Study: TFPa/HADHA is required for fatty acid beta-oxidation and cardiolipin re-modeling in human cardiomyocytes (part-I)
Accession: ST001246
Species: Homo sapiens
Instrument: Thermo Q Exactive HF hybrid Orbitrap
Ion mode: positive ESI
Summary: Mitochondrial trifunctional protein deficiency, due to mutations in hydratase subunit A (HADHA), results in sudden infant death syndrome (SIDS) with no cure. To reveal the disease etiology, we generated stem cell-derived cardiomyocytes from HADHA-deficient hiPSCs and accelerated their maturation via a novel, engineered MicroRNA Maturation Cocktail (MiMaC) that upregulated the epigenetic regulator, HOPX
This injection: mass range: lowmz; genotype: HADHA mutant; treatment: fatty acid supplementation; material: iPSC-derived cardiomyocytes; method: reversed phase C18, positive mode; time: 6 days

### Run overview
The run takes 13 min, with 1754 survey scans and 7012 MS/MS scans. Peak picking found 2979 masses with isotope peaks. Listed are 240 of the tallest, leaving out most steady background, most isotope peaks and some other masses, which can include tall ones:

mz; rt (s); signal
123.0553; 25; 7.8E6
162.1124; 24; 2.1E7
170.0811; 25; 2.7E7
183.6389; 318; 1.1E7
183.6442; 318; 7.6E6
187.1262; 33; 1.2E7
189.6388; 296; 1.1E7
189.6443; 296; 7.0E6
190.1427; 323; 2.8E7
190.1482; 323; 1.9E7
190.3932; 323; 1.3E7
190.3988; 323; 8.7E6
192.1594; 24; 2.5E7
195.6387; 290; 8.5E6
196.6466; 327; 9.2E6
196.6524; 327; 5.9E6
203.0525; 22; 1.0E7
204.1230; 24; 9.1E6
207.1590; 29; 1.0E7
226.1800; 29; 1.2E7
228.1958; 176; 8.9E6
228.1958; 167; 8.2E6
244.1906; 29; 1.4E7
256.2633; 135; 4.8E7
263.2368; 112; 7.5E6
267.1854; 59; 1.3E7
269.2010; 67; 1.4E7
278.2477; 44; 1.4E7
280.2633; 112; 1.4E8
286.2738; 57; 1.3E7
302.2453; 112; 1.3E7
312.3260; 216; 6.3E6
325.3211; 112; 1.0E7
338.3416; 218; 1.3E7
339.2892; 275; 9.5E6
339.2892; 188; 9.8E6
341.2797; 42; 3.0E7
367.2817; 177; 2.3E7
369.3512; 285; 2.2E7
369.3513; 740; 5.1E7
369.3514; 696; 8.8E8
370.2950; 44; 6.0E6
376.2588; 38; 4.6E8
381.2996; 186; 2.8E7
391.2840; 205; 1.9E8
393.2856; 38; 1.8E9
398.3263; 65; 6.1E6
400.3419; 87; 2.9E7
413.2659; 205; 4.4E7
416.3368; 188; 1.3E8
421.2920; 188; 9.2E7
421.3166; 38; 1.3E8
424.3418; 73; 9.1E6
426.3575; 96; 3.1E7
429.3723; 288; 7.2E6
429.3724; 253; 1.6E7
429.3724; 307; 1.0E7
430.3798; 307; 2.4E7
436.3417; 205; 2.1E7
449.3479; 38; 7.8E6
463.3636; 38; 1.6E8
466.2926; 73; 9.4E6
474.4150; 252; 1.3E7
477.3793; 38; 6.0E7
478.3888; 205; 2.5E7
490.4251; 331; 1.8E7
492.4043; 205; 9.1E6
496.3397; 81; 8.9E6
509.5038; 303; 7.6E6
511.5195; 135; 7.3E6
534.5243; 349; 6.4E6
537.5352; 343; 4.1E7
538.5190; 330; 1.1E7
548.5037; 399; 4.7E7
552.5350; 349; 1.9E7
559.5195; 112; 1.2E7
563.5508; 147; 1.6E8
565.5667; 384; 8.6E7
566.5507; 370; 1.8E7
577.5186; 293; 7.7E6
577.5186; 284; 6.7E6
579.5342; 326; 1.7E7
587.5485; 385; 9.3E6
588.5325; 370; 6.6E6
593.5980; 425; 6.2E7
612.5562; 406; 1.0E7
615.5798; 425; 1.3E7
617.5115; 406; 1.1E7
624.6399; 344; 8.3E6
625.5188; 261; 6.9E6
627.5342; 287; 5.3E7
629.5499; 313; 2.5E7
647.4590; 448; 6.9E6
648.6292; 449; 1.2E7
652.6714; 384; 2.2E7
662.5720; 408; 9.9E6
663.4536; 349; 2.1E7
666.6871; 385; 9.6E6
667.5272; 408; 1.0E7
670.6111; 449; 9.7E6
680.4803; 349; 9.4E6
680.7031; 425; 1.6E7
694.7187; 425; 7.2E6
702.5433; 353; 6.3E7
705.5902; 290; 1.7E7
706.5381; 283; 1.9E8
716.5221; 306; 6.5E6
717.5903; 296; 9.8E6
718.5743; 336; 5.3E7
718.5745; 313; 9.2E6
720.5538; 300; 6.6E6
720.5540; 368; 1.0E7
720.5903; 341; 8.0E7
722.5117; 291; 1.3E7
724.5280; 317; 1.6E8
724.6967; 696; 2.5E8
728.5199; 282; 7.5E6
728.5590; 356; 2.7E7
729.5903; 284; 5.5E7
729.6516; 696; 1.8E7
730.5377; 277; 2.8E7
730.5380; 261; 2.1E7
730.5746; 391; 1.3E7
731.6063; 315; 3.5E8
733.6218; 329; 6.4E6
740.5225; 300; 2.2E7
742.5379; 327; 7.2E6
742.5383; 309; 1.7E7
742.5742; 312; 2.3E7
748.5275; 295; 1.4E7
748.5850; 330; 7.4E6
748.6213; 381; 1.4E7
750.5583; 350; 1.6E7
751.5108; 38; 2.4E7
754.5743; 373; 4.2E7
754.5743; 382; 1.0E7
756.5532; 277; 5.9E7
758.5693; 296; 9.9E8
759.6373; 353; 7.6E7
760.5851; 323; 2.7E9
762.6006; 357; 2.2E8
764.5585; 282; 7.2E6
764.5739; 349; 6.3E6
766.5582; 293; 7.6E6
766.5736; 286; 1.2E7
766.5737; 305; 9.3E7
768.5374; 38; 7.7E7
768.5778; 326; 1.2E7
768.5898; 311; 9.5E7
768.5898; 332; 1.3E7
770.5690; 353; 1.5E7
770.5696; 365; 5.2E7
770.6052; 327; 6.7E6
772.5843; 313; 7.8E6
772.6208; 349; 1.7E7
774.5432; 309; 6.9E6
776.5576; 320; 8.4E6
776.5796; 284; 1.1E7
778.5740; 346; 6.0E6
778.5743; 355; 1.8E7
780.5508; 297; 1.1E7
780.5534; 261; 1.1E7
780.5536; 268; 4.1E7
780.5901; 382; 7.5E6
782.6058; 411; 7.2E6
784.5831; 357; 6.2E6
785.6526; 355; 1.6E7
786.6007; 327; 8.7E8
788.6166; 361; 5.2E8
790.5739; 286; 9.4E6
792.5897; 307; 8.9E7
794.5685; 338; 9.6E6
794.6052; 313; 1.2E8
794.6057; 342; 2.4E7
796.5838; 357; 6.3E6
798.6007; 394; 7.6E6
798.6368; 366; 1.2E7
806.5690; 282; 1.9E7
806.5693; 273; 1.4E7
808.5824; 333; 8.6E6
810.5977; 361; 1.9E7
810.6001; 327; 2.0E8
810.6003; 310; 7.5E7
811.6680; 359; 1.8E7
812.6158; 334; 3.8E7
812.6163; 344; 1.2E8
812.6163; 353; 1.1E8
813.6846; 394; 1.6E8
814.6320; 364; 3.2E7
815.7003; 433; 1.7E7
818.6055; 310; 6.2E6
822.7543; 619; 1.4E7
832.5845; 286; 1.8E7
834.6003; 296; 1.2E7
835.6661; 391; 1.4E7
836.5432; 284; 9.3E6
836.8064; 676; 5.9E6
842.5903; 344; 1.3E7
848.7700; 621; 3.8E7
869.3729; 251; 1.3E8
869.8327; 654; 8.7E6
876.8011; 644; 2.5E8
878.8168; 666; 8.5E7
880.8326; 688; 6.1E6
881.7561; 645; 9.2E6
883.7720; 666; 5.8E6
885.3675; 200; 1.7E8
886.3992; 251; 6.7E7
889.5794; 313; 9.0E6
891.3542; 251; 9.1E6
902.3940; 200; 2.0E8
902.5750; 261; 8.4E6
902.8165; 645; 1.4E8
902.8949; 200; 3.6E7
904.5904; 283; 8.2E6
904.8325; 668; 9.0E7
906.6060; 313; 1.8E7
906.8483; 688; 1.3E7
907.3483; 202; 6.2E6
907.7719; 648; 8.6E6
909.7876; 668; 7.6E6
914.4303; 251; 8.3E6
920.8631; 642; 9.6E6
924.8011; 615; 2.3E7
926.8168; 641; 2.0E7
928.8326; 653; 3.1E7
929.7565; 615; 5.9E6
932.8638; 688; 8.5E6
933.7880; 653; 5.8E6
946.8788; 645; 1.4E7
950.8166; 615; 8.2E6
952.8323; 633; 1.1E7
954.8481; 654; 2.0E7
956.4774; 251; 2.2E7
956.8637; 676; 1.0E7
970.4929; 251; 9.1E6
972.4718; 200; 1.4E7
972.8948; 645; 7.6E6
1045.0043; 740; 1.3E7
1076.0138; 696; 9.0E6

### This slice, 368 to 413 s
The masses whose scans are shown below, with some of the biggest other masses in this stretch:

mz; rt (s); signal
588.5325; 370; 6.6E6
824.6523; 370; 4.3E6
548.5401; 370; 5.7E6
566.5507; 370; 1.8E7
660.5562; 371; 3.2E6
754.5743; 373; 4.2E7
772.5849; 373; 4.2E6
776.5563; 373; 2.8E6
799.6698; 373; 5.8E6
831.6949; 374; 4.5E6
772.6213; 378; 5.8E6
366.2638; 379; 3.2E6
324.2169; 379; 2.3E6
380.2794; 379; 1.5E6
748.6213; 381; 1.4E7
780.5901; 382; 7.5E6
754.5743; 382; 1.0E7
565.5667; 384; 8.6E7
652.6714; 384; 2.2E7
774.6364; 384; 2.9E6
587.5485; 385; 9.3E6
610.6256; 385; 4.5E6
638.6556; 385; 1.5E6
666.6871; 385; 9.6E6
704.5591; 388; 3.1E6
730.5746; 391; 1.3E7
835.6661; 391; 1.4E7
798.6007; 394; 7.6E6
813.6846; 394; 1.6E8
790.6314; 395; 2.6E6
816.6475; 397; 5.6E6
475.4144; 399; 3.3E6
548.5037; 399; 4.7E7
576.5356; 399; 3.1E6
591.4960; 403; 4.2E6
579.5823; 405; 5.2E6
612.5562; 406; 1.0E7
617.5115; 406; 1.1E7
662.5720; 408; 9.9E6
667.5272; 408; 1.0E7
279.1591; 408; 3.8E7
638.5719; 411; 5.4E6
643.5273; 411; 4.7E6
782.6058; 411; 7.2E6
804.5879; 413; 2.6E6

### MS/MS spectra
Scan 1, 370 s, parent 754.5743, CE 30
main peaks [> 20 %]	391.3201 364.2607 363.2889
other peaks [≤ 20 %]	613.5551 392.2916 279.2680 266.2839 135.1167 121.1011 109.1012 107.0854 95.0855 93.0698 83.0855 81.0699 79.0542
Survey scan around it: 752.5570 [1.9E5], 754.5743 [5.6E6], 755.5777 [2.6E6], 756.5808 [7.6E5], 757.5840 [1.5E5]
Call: A weak lead: PE O-38:4, C43H80NO7P, [M+H]+. Confidence 0.53.
Assigned peaks: 79.0542 = C6H7+; 81.0699 = C6H9+; 83.0855 = C6H11+; 93.0698 = C7H9+; 95.0855 = C7H11+; 107.0854 = C8H11+; 109.1012 = C8H13+; 121.1011 = C9H13+; 135.1167 = C10H15+; 266.2839 = C18H36N+; 279.2680 = C19H35O+; 363.2889 = C23H39O3+; 364.2607 = C18H39NO4P+; 391.3201 = C25H43O3+; 392.2916 = C20H43NO4P+; 613.5551 = C41H73O3+

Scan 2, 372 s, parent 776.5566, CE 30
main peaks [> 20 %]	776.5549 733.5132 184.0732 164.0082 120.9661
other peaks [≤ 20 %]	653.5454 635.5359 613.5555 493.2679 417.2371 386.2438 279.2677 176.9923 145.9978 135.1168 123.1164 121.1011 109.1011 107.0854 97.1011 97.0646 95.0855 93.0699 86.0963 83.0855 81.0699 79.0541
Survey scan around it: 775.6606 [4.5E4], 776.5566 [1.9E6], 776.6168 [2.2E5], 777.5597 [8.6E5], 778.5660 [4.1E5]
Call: Comes out with scan 1, and together they fit one molecule, C43H80NO7P, as [M+H]+ there and [M+Na]+ here. The ion is then C43H80NNaO7P+.
Assigned peaks: 79.0541 = C6H7+; 81.0699 = C6H9+; 83.0855 = C6H11+; 86.0963 = C5H12N+; 93.0699 = C7H9+; 95.0855 = C7H11+; 97.0646 = C6H9O+; 97.1011 = C7H13+; 107.0854 = C8H11+; 109.1011 = C8H13+; 121.1011 = C9H13+; 123.1164 = C9H15+; 135.1168 = C10H15+; 145.9978 = C2H6NNaO3P+; 164.0082 = C2H8NNaO4P+; 176.9923 = C3H7NaO5P+; 279.2677 = C19H35O+; 386.2438 = C18H38NNaO4P+; 417.2371 = C19H39NaO6P+; 493.2679 = C25H43NaO6P+; 613.5555 = C41H73O3+; 635.5359 = C41H72NaO3+; 733.5132 = C41H75NaO7P+ (loss of C2H5N); 776.5549 = C43H80NNaO7P+ (precursor)

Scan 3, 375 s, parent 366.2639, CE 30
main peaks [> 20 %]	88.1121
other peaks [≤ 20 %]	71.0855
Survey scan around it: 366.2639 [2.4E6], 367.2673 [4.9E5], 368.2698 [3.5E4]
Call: Best ion formula, uncertain: C21H36NO4+. Confidence 0.90.
Assigned peaks: 71.0855 = C5H11+; 88.1121 = C5H14N+

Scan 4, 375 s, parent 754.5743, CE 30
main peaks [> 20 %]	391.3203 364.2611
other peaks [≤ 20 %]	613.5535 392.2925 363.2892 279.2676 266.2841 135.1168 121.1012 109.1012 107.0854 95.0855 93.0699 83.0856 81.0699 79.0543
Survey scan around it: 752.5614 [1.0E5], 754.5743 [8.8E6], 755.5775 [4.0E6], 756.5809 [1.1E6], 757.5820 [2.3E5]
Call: A weak lead: PE O-38:4, C43H80NO7P, [M+H]+. Confidence 0.53.
Assigned peaks: 79.0543 = C6H7+; 81.0699 = C6H9+; 83.0856 = C6H11+; 93.0699 = C7H9+; 95.0855 = C7H11+; 107.0854 = C8H11+; 109.1012 = C8H13+; 121.1012 = C9H13+; 135.1168 = C10H15+; 266.2841 = C18H36N+; 279.2676 = C19H35O+; 363.2892 = C23H39O3+; 364.2611 = C18H39NO4P+; 391.3203 = C25H43O3+; 392.2925 = C20H43NO4P+; 613.5535 = C41H73O3+

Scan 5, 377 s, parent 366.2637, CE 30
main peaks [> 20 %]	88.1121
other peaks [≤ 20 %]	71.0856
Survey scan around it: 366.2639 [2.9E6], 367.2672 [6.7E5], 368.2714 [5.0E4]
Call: Best ion formula, uncertain: C21H36NO4+. Confidence 0.74.
Assigned peaks: 71.0856 = C5H11+; 88.1121 = C5H14N+

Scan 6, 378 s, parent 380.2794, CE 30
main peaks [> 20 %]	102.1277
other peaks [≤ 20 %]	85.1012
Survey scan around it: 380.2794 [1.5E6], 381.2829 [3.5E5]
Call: Best ion formula, uncertain: C22H38NO4+. Confidence 0.69.
Assigned peaks: 85.1012 = C6H13+; 102.1277 = C6H16N+

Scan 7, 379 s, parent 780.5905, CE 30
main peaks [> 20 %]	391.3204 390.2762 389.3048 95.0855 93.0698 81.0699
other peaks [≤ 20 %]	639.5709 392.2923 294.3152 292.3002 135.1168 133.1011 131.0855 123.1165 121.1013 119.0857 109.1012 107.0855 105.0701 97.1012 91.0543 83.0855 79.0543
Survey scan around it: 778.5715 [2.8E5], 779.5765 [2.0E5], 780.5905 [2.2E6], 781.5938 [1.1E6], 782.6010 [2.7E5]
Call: Likely formula C45H82NO7P ([M+H]+, ion C45H83NO7P+). Confidence 0.92. Likely class: Glycerophospholipids. This scan alone may not settle the call.
Assigned peaks: 79.0543 = C6H7+; 81.0699 = C6H9+; 83.0855 = C6H11+; 91.0543 = C7H7+; 93.0698 = C7H9+; 95.0855 = C7H11+; 97.1012 = C7H13+; 105.0701 = C8H9+; 107.0855 = C8H11+; 109.1012 = C8H13+; 119.0857 = C9H11+; 121.1013 = C9H13+; 123.1165 = C9H15+; 131.0855 = C10H11+; 133.1011 = C10H13+; 135.1168 = C10H15+; 292.3002 = C20H38N+; 294.3152 = C20H40N+; 389.3048 = C25H41O3+; 390.2762 = C20H41NO4P+; 391.3204 = C25H43O3+; 392.2923 = C20H43NO4P+; 639.5709 = C43H75O3+

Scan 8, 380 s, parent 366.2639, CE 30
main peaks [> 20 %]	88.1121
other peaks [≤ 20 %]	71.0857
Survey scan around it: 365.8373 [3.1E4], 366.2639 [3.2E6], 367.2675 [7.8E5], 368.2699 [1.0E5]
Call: Best ion formula, uncertain: C21H36NO4+. Confidence 0.74.
Assigned peaks: 71.0857 = C5H11+; 88.1121 = C5H14N+

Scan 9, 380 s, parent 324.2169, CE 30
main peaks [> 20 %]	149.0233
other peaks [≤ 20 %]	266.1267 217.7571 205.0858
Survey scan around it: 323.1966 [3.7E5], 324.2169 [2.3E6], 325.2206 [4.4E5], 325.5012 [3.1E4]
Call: Likely formula C18H26O4 ([M+NH4]+, ion C18H30NO4+). Confidence 0.70. Likely class: Benzene and substituted derivatives.
Assigned peaks: 149.0233 = C8H5O3+

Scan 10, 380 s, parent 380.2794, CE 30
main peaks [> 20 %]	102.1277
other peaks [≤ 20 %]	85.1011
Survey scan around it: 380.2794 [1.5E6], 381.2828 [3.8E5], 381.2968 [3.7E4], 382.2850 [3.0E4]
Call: Best ion formula, uncertain: C22H38NO4+. Confidence 0.82.
Assigned peaks: 85.1011 = C6H13+; 102.1277 = C6H16N+

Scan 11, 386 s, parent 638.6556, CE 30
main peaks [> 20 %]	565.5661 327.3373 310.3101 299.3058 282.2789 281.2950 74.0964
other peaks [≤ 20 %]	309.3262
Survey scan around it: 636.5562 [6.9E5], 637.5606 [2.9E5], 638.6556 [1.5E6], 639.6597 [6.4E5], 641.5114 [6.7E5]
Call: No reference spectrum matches. Tentative formulas, best first: C40H84N3O2+, score 0.67. Assuming C40H84N3O2+: peaks explained: 565.5661 C36H73N2O2+, 327.3373 C20H43N2O+, 310.3101 C20H40NO+, 309.3262 C20H41N2+, 299.3058 C18H39N2O+, 282.2789 C18H36NO+, 281.2950 C18H37N2+, 74.0964 C4H12N+.

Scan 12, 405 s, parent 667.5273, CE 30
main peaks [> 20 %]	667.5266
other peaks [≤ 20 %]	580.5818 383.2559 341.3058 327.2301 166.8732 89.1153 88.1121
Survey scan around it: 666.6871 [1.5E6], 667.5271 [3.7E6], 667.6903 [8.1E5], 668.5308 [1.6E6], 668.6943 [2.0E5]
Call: Best ion formula, uncertain: C41H72NaO5+.

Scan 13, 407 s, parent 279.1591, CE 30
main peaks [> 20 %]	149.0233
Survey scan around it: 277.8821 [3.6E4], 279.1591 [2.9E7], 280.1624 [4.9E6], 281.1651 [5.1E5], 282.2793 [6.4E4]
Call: Likely formula C16H22O4 ([M+H]+, ion C16H23O4+). Confidence 0.72. Likely class: Benzene and substituted derivatives.
Assigned peaks: 149.0233 = C8H5O3+
Structure candidates for C16H22O4 [M+H]+, most likely first: 0.44 Dibutyl phthalate, CCCCOC(=O)c1ccccc1C(=O)OCCCC; 0.10 Diisobutyl phthalate, CC(C)COC(=O)c1ccccc1C(=O)OCC(C)C; 0.07 Octyl hydrogen phthalate, CCCCCCCCOC(=O)c1ccccc1C(=O)O; 0.39 not listed

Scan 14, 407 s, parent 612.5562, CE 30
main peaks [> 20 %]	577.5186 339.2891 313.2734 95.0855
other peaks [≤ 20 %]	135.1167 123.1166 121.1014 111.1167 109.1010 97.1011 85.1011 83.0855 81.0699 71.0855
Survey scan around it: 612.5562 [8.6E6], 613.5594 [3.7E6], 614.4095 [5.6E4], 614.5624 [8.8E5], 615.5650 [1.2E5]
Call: diacylglycerol; DG 16:0_18:1; C37H70O5; [M+NH4]+. Double-bond positions are not determined.
Assigned peaks: 71.0855 = C5H11+; 81.0699 = C6H9+; 83.0855 = C6H11+; 85.1011 = C6H13+; 95.0855 = C7H11+; 97.1011 = C7H13+; 109.1010 = C8H13+; 111.1167 = C8H15+; 121.1014 = C9H13+; 123.1166 = C9H15+; 135.1167 = C10H15+; 313.2734 = C19H37O3+; 339.2891 = C21H39O3+; 577.5186 = C37H69O4+ (loss of H2O + NH3)

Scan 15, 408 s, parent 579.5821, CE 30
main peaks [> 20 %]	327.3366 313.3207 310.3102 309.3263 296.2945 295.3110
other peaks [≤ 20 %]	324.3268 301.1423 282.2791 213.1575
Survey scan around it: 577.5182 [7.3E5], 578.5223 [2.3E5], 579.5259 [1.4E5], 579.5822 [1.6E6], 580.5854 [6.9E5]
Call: [M+H]+ of C37H74N2O2; probably N-[2-(heptadecanoylamino)ethyl]octadecanamide, CCCCCCCCCCCCCCCCCC(=O)NCCNC(=O)CCCCCCCCCCCCCCCC or a near isomer. Confidence 0.74. Likely class: Fatty Acyls.
Assigned peaks: 282.2791 = C18H36NO+; 295.3110 = C19H39N2+; 296.2945 = C19H38NO+; 309.3263 = C20H41N2+; 310.3102 = C20H40NO+; 313.3207 = C19H41N2O+; 324.3268 = C21H42NO+; 327.3366 = C20H43N2O+

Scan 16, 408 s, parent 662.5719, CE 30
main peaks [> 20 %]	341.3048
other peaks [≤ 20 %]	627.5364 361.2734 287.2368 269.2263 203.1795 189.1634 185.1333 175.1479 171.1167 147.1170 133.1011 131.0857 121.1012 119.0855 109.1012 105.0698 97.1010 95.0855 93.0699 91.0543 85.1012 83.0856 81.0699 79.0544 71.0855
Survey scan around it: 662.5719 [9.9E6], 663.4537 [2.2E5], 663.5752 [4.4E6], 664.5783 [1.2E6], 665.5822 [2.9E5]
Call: diacylglycerol; DG 18:0_20:4; C41H72O5; [M+NH4]+. Double-bond positions are not determined.
Assigned peaks: 71.0855 = C5H11+; 79.0544 = C6H7+; 81.0699 = C6H9+; 83.0856 = C6H11+; 85.1012 = C6H13+; 91.0543 = C7H7+; 93.0699 = C7H9+; 95.0855 = C7H11+; 97.1010 = C7H13+; 105.0698 = C8H9+; 109.1012 = C8H13+; 119.0855 = C9H11+; 121.1012 = C9H13+; 131.0857 = C10H11+; 133.1011 = C10H13+; 147.1170 = C11H15+; 171.1167 = C13H15+; 175.1479 = C13H19+; 185.1333 = C14H17+; 189.1634 = C14H21+; 203.1795 = C15H23+; 269.2263 = C20H29+; 287.2368 = C20H31O+; 341.3048 = C21H41O3+; 361.2734 = C23H37O3+; 627.5364 = C41H71O4+ (loss of H2O + NH3)

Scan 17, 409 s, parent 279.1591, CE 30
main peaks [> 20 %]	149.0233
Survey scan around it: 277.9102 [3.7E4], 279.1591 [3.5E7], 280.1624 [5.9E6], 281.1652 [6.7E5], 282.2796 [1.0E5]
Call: [M+H]+ of C16H22O4; a weak lead is Dibutyl phthalate, CCCCOC(=O)c1ccccc1C(=O)OCCCC or something close to it. Confidence 0.57. Likely class: Benzene and substituted derivatives.
Assigned peaks: 149.0233 = C8H5O3+
Structure candidates for C16H22O4 [M+H]+, most likely first: 0.44 Dibutyl phthalate, CCCCOC(=O)c1ccccc1C(=O)OCCCC; 0.06 Diisobutyl phthalate, CC(C)COC(=O)c1ccccc1C(=O)OCC(C)C; 0.05 Octyl hydrogen phthalate, CCCCCCCCOC(=O)c1ccccc1C(=O)O; 0.45 not listed

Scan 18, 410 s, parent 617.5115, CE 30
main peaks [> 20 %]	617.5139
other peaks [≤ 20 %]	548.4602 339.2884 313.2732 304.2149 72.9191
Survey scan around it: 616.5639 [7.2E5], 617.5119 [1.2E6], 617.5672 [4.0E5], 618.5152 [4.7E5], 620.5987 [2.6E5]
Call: Elutes with scan 14, and the two masses fit one molecule, C37H70O5, as [M+NH4]+ there and [M+Na]+ here. That would make the ion C37H70NaO5+.
Assigned peaks: 313.2732 = C19H37O3+; 339.2884 = C21H39O3+; 617.5139 = C37H70NaO5+ (precursor)

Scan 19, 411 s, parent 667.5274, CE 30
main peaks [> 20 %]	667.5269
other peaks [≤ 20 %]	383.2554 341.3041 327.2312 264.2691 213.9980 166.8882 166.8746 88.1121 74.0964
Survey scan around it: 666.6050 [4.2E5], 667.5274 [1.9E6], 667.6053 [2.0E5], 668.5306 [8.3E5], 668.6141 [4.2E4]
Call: Elutes with scan 16, and together they fit one molecule, C41H72O5, as [M+NH4]+ there and [M+Na]+ here. So this ion is probably C41H72NaO5+.

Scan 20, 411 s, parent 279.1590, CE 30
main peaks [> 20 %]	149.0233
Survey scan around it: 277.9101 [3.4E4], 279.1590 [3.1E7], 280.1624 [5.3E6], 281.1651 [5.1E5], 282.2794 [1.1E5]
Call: [M+H]+ of C16H22O4; a weak lead is Dibutyl phthalate, CCCCOC(=O)c1ccccc1C(=O)OCCCC or something close to it. Confidence 0.57. Likely class: Benzene and substituted derivatives.
Assigned peaks: 149.0233 = C8H5O3+
Structure candidates for C16H22O4 [M+H]+, most likely first: 0.44 Dibutyl phthalate, CCCCOC(=O)c1ccccc1C(=O)OCCCC; 0.05 Diisobutyl phthalate, CC(C)COC(=O)c1ccccc1C(=O)OCC(C)C; 0.05 Octyl hydrogen phthalate, CCCCCCCCOC(=O)c1ccccc1C(=O)O; 0.46 not listed

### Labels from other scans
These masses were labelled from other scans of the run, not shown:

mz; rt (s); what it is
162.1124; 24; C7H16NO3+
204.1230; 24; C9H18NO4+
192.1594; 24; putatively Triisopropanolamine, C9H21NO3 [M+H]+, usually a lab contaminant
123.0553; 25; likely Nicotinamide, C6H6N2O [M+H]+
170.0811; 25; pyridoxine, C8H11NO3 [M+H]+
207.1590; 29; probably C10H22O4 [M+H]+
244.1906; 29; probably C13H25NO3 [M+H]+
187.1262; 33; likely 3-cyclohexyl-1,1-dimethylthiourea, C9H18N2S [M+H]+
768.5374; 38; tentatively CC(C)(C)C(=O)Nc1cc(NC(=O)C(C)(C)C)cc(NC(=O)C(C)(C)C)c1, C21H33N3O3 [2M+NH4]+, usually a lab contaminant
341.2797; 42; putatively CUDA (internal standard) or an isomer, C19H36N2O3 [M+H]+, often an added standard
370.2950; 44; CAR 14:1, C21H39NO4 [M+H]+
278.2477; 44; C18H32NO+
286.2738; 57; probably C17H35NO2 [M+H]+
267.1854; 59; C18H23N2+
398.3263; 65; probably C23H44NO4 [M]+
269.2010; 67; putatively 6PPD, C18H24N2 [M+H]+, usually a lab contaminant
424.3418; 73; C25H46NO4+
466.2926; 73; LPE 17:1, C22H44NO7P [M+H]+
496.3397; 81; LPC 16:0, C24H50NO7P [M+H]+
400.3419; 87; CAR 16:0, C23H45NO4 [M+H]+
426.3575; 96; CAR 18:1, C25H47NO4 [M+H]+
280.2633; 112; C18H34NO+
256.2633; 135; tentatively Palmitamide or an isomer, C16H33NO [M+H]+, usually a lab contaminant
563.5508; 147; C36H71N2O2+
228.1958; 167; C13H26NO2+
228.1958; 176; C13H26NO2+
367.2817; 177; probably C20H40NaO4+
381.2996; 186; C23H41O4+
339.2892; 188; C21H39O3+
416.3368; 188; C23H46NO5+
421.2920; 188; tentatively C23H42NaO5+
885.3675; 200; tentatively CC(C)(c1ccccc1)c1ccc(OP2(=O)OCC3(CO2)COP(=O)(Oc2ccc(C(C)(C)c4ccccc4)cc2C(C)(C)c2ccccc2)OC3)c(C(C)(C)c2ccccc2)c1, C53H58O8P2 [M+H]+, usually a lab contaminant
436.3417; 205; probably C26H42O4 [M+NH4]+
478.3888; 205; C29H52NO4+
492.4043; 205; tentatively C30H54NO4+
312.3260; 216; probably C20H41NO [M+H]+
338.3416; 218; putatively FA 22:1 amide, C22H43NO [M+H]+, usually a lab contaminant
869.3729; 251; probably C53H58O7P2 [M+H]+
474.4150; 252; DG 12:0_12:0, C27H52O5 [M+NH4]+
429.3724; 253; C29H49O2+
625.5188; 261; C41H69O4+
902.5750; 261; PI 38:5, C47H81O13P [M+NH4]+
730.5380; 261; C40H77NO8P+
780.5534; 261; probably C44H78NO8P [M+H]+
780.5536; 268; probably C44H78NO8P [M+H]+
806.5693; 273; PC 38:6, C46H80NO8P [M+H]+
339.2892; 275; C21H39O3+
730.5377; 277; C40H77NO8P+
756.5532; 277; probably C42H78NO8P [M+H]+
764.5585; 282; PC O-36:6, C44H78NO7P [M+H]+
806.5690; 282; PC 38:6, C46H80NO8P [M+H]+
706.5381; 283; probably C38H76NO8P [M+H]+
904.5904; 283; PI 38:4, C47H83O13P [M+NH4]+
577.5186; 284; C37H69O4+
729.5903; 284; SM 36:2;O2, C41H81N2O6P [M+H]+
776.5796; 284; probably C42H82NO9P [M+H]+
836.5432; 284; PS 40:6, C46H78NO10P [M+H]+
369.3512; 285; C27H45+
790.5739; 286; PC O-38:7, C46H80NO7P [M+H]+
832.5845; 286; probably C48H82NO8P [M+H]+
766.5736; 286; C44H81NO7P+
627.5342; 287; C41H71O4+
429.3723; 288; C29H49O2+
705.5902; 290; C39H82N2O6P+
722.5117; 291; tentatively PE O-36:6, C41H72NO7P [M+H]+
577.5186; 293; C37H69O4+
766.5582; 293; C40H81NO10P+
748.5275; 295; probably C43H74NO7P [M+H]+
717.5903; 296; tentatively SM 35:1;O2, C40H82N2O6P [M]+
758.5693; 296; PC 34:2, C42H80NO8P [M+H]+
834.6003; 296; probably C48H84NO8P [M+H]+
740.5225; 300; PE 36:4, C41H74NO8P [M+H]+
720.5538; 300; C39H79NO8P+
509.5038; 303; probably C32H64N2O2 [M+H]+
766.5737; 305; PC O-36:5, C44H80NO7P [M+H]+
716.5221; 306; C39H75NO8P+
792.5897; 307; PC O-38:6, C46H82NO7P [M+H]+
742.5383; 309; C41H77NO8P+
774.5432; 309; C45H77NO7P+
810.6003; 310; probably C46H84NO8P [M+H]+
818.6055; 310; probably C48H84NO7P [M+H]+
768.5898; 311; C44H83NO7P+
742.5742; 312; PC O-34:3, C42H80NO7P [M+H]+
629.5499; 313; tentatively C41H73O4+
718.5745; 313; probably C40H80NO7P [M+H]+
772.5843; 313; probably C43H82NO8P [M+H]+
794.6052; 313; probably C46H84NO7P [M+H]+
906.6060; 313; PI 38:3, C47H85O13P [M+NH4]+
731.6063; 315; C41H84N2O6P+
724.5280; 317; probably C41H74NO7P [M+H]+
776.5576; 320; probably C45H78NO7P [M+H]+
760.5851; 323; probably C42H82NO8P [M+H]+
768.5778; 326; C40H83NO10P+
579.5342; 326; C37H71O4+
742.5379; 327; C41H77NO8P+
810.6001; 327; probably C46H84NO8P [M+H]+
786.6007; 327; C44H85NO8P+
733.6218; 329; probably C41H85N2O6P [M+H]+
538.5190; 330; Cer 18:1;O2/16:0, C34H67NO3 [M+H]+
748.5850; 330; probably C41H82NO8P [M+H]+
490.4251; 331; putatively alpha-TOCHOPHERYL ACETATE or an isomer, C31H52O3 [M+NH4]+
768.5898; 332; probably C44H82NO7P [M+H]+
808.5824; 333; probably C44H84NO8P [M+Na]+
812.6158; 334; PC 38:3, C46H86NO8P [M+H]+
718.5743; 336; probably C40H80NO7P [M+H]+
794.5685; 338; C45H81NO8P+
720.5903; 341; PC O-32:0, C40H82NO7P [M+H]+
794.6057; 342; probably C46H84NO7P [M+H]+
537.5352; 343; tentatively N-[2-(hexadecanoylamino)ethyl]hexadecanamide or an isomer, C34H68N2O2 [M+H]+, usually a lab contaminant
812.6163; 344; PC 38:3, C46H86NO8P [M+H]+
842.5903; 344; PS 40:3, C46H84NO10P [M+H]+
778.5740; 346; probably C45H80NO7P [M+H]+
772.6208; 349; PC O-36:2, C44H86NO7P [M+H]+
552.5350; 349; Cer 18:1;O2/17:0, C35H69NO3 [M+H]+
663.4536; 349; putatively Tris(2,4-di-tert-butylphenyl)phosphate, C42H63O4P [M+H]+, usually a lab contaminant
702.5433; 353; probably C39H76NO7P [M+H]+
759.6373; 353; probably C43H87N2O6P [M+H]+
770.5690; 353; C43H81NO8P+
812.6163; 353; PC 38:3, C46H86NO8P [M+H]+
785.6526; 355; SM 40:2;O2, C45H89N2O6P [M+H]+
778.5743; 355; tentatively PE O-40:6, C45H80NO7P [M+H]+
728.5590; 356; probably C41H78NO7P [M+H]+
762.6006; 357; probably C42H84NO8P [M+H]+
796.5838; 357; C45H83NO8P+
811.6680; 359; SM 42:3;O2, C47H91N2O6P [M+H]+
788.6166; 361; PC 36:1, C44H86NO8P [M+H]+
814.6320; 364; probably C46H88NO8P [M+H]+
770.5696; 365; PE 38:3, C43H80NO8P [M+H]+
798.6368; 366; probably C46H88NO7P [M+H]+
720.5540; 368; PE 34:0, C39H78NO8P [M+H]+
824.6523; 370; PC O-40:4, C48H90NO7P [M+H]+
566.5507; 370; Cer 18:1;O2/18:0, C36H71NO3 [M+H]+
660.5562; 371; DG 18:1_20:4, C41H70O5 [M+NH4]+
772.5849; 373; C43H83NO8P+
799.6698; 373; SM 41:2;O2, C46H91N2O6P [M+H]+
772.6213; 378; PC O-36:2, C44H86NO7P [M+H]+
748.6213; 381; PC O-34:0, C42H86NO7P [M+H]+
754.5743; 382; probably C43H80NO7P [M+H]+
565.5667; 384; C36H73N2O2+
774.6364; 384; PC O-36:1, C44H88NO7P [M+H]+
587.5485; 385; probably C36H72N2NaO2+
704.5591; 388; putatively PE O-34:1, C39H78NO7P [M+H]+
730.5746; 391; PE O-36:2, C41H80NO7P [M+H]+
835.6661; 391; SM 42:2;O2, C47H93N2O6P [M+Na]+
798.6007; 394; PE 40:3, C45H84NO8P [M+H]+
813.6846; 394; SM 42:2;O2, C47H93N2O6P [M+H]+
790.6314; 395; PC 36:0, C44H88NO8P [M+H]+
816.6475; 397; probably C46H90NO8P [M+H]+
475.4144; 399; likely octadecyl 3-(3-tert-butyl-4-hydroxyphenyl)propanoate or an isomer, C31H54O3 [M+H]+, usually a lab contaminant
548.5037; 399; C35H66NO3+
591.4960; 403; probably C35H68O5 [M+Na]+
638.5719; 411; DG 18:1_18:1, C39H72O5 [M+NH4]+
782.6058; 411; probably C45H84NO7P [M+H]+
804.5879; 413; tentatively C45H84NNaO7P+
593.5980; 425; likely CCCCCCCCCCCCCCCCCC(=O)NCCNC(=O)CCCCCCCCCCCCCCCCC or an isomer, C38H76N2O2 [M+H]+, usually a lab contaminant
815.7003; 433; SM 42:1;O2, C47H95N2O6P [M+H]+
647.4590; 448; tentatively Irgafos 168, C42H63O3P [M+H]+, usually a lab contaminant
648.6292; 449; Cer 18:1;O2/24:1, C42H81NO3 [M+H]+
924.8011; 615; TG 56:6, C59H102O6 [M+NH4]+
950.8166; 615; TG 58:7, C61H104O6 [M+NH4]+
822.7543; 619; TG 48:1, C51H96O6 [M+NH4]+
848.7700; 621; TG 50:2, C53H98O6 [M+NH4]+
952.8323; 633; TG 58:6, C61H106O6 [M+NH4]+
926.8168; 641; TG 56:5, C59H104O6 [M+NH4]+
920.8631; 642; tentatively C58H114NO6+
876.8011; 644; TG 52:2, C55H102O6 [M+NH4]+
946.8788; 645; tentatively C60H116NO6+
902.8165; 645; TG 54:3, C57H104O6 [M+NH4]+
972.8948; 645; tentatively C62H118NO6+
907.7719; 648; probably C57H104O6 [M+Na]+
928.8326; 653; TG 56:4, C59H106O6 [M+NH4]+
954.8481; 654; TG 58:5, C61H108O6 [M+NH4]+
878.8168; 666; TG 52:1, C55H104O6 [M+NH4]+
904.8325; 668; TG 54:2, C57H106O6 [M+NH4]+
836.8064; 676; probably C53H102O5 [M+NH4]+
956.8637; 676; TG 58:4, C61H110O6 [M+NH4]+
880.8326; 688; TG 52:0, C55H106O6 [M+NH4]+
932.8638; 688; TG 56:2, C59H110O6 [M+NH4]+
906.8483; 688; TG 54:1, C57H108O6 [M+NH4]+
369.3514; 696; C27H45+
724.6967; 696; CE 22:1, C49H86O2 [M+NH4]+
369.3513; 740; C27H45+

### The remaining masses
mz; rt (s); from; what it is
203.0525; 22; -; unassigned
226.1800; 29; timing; probably [M+H-H2O]+ of the molecule that gives 244.1906 (C13H25NO3)
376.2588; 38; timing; probably [M+H]+ of the molecule that gives 768.5374 (C21H33N3O3), usually a lab contaminant
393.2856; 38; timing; probably [M+NH4]+ of the molecule that gives 768.5374 (C21H33N3O3), usually a lab contaminant
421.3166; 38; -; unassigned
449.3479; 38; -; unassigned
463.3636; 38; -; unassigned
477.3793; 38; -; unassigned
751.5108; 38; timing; probably [2M+H]+ of the molecule that gives 768.5374 (C21H33N3O3), usually a lab contaminant
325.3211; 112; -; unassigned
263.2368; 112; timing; probably [M+H-NH3]+ of the molecule that gives 280.2633 (C18H33NO)
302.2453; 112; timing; probably [M+Na]+ of the molecule that gives 280.2633 (C18H33NO)
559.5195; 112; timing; probably [2M+H]+ of the molecule that gives 280.2633 (C18H33NO)
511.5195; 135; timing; probably [2M+H]+ of the molecule that gives 256.2633 (tentatively Palmitamide or an isomer), usually a lab contaminant
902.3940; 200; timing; probably [M+NH4]+ of the molecule that gives 885.3675 (C53H58O8P2), usually a lab contaminant
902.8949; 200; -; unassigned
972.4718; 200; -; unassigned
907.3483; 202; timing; probably [M+Na]+ of the molecule that gives 885.3675 (C53H58O8P2), usually a lab contaminant
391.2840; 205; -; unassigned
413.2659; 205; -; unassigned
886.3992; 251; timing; probably [M+NH4]+ of the molecule that gives 869.3729 (C53H58O7P2)
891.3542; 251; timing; probably [M+Na]+ of the molecule that gives 869.3729 (C53H58O7P2)
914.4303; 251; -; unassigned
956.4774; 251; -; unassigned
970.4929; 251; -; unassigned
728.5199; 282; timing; probably [M+Na]+ of the molecule that gives 706.5381 (C38H76NO8P)
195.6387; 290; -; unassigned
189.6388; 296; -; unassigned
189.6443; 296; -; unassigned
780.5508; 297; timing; probably [M+Na]+ of the molecule that gives 758.5693 (PC 34:2)
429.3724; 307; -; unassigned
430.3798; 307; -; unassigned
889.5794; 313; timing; probably [M+H]+ of the molecule that gives 906.6060 (PI 38:3)
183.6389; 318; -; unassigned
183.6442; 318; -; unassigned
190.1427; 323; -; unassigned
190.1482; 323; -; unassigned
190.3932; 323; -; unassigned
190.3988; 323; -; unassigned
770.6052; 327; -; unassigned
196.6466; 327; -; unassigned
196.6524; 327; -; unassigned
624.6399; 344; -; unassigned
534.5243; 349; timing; probably [M+H-H2O]+ of the molecule that gives 552.5350 (Cer 18:1;O2/17:0)
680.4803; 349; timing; probably [M+NH4]+ of the molecule that gives 663.4536 (putatively Tris(2,4-di-tert-butylphenyl)phosphate), usually a lab contaminant
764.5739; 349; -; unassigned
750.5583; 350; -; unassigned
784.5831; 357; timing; probably [M+Na]+ of the molecule that gives 762.6006 (C42H84NO8P)
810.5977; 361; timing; probably [M+Na]+ of the molecule that gives 788.6166 (PC 36:1)
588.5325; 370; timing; probably [M+Na]+ of the molecule that gives 566.5507 (Cer 18:1;O2/18:0)
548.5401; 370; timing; probably [M+H-H2O]+ of the molecule that gives 566.5507 (Cer 18:1;O2/18:0)
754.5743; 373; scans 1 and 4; tentatively PE O-38:4, C43H80NO7P [M+H]+
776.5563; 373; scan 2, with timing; probably [M+Na]+ of the molecule that gives 754.5743 (tentatively PE O-38:4)
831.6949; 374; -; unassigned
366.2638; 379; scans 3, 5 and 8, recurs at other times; tentatively C21H36NO4+ (perhaps background, or a peak's tail)
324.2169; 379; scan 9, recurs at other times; probably C18H26O4 [M+NH4]+ (perhaps background, or a peak's tail)
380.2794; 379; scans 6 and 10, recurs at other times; tentatively C22H38NO4+ (perhaps background, or a peak's tail)
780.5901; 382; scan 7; probably C45H82NO7P [M+H]+
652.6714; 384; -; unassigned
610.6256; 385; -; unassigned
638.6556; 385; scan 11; unassigned
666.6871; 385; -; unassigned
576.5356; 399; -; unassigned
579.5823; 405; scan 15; likely N-[2-(heptadecanoylamino)ethyl]octadecanamide or an isomer, C37H74N2O2 [M+H]+, usually a lab contaminant
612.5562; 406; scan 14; DG 16:0_18:1, C37H70O5 [M+NH4]+
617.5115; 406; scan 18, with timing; probably [M+Na]+ of the molecule that gives 612.5562 (DG 16:0_18:1)
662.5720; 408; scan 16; DG 18:0_20:4, C41H72O5 [M+NH4]+
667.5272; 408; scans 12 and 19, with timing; probably [M+Na]+ of the molecule that gives 662.5720 (DG 18:0_20:4)
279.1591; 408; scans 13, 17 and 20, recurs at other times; tentatively Dibutyl phthalate or an isomer, C16H22O4 [M+H]+, usually a lab contaminant (perhaps background, or a peak's tail)
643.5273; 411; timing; probably [M+Na]+ of the molecule that gives 638.5719 (DG 18:1_18:1)
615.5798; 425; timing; probably [M+Na]+ of the molecule that gives 593.5980 (C38H76N2O2), usually a lab contaminant
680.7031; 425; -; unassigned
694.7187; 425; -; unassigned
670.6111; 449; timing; probably [M+Na]+ of the molecule that gives 648.6292 (Cer 18:1;O2/24:1)
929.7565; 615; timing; probably [M+Na]+ of the molecule that gives 924.8011 (TG 56:6)
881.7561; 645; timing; probably [M+Na]+ of the molecule that gives 876.8011 (TG 52:2)
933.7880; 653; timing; probably [M+Na]+ of the molecule that gives 928.8326 (TG 56:4)
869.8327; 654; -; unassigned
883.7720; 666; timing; probably [M+Na]+ of the molecule that gives 878.8168 (TG 52:1)
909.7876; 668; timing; probably [M+Na]+ of the molecule that gives 904.8325 (TG 54:2)
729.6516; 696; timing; probably [M+Na]+ of the molecule that gives 724.6967 (CE 22:1)
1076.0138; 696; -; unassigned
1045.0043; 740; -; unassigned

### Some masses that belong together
- At 29 s, 2 masses probably come from one molecule, C13H25NO3: 244.1906 [M+H]+ and 226.1800 [M+H-H2O]+.
- At 38 s, 4 masses probably come from one molecule, tentatively CC(C)(C)C(=O)Nc1cc(NC(=O)C(C)(C)C)cc(NC(=O)C(C)(C)C)c1 (C21H33N3O3), usually a lab contaminant: 768.5374 [2M+NH4]+, 376.2588 [M+H]+, 393.2856 [M+NH4]+ and 751.5108 [2M+H]+.
- At 112 s, 4 masses probably come from one molecule, C18H33NO: 280.2633 [M+H]+, 302.2453 [M+Na]+, 559.5195 [2M+H]+ and 263.2368 [M+H-NH3]+.
- At 135 s, 2 masses probably come from one molecule, tentatively Palmitamide or an isomer (C16H33NO), usually a lab contaminant: 256.2633 [M+H]+ and 511.5195 [2M+H]+.
- At 200 s, 3 masses probably come from one molecule, tentatively CC(C)(c1ccccc1)c1ccc(OP2(=O)OCC3(CO2)COP(=O)(Oc2ccc(C(C)(C)c4ccccc4)cc2C(C)(C)c2ccccc2)OC3)c(C(C)(C)c2ccccc2)c1 (C53H58O8P2), usually a lab contaminant: 885.3675 [M+H]+, 907.3483 [M+Na]+ and 902.3940 [M+NH4]+.
- At 251 s, 3 masses probably come from one molecule, C53H58O7P2: 869.3729 [M+H]+, 891.3542 [M+Na]+ and 886.3992 [M+NH4]+.
- At 283 s, 2 masses probably come from one molecule, C38H76NO8P: 706.5381 [M+H]+ and 728.5199 [M+Na]+.
- At 296 s, 2 masses probably come from one molecule, PC 34:2 (C42H80NO8P): 758.5693 [M+H]+ and 780.5508 [M+Na]+.
- At 313 s, 2 masses probably come from one molecule, PI 38:3 (C47H85O13P): 906.6060 [M+NH4]+ and 889.5794 [M+H]+.
- At 349 s, 2 masses probably come from one molecule, putatively Tris(2,4-di-tert-butylphenyl)phosphate (C42H63O4P), usually a lab contaminant: 663.4536 [M+H]+ and 680.4803 [M+NH4]+.
- At 349 s, 2 masses probably come from one molecule, Cer 18:1;O2/17:0 (C35H69NO3): 552.5350 [M+H]+ and 534.5243 [M+H-H2O]+.
- At 357 s, 2 masses probably come from one molecule, C42H84NO8P: 762.6006 [M+H]+ and 784.5831 [M+Na]+.
- At 361 s, 2 masses probably come from one molecule, PC 36:1 (C44H86NO8P): 788.6166 [M+H]+ and 810.5977 [M+Na]+.
- At 370 s, 3 masses probably come from one molecule, Cer 18:1;O2/18:0 (C36H71NO3): 566.5507 [M+H]+, 588.5325 [M+Na]+ and 548.5401 [M+H-H2O]+.
- At 373 s, 2 masses probably come from one molecule, tentatively PE O-38:4 (C43H80NO7P): 754.5743 [M+H]+ and 776.5563 [M+Na]+.
- At 406 s, 2 masses probably come from one molecule, DG 16:0_18:1 (C37H70O5): 612.5562 [M+NH4]+ and 617.5115 [M+Na]+.
- At 408 s, 2 masses probably come from one molecule, DG 18:0_20:4 (C41H72O5): 662.5720 [M+NH4]+ and 667.5272 [M+Na]+.
- At 411 s, 2 masses probably come from one molecule, DG 18:1_18:1 (C39H72O5): 638.5719 [M+NH4]+ and 643.5273 [M+Na]+.
- At 425 s, 2 masses probably come from one molecule, likely CCCCCCCCCCCCCCCCCC(=O)NCCNC(=O)CCCCCCCCCCCCCCCCC or an isomer (C38H76N2O2), usually a lab contaminant: 593.5980 [M+H]+ and 615.5798 [M+Na]+.
- At 449 s, 2 masses probably come from one molecule, Cer 18:1;O2/24:1 (C42H81NO3): 648.6292 [M+H]+ and 670.6111 [M+Na]+.
- At 615 s, 2 masses probably come from one molecule, TG 56:6 (C59H102O6): 924.8011 [M+NH4]+ and 929.7565 [M+Na]+.
- At 644 s, 2 masses probably come from one molecule, TG 52:2 (C55H102O6): 876.8011 [M+NH4]+ and 881.7561 [M+Na]+.
- At 653 s, 2 masses probably come from one molecule, TG 56:4 (C59H106O6): 928.8326 [M+NH4]+ and 933.7880 [M+Na]+.
- At 666 s, 2 masses probably come from one molecule, TG 52:1 (C55H104O6): 878.8168 [M+NH4]+ and 883.7720 [M+Na]+.
- At 668 s, 2 masses probably come from one molecule, TG 54:2 (C57H106O6): 904.8325 [M+NH4]+ and 909.7876 [M+Na]+.
- At 696 s, 2 masses probably come from one molecule, CE 22:1 (C49H86O2): 724.6967 [M+NH4]+ and 729.6516 [M+Na]+.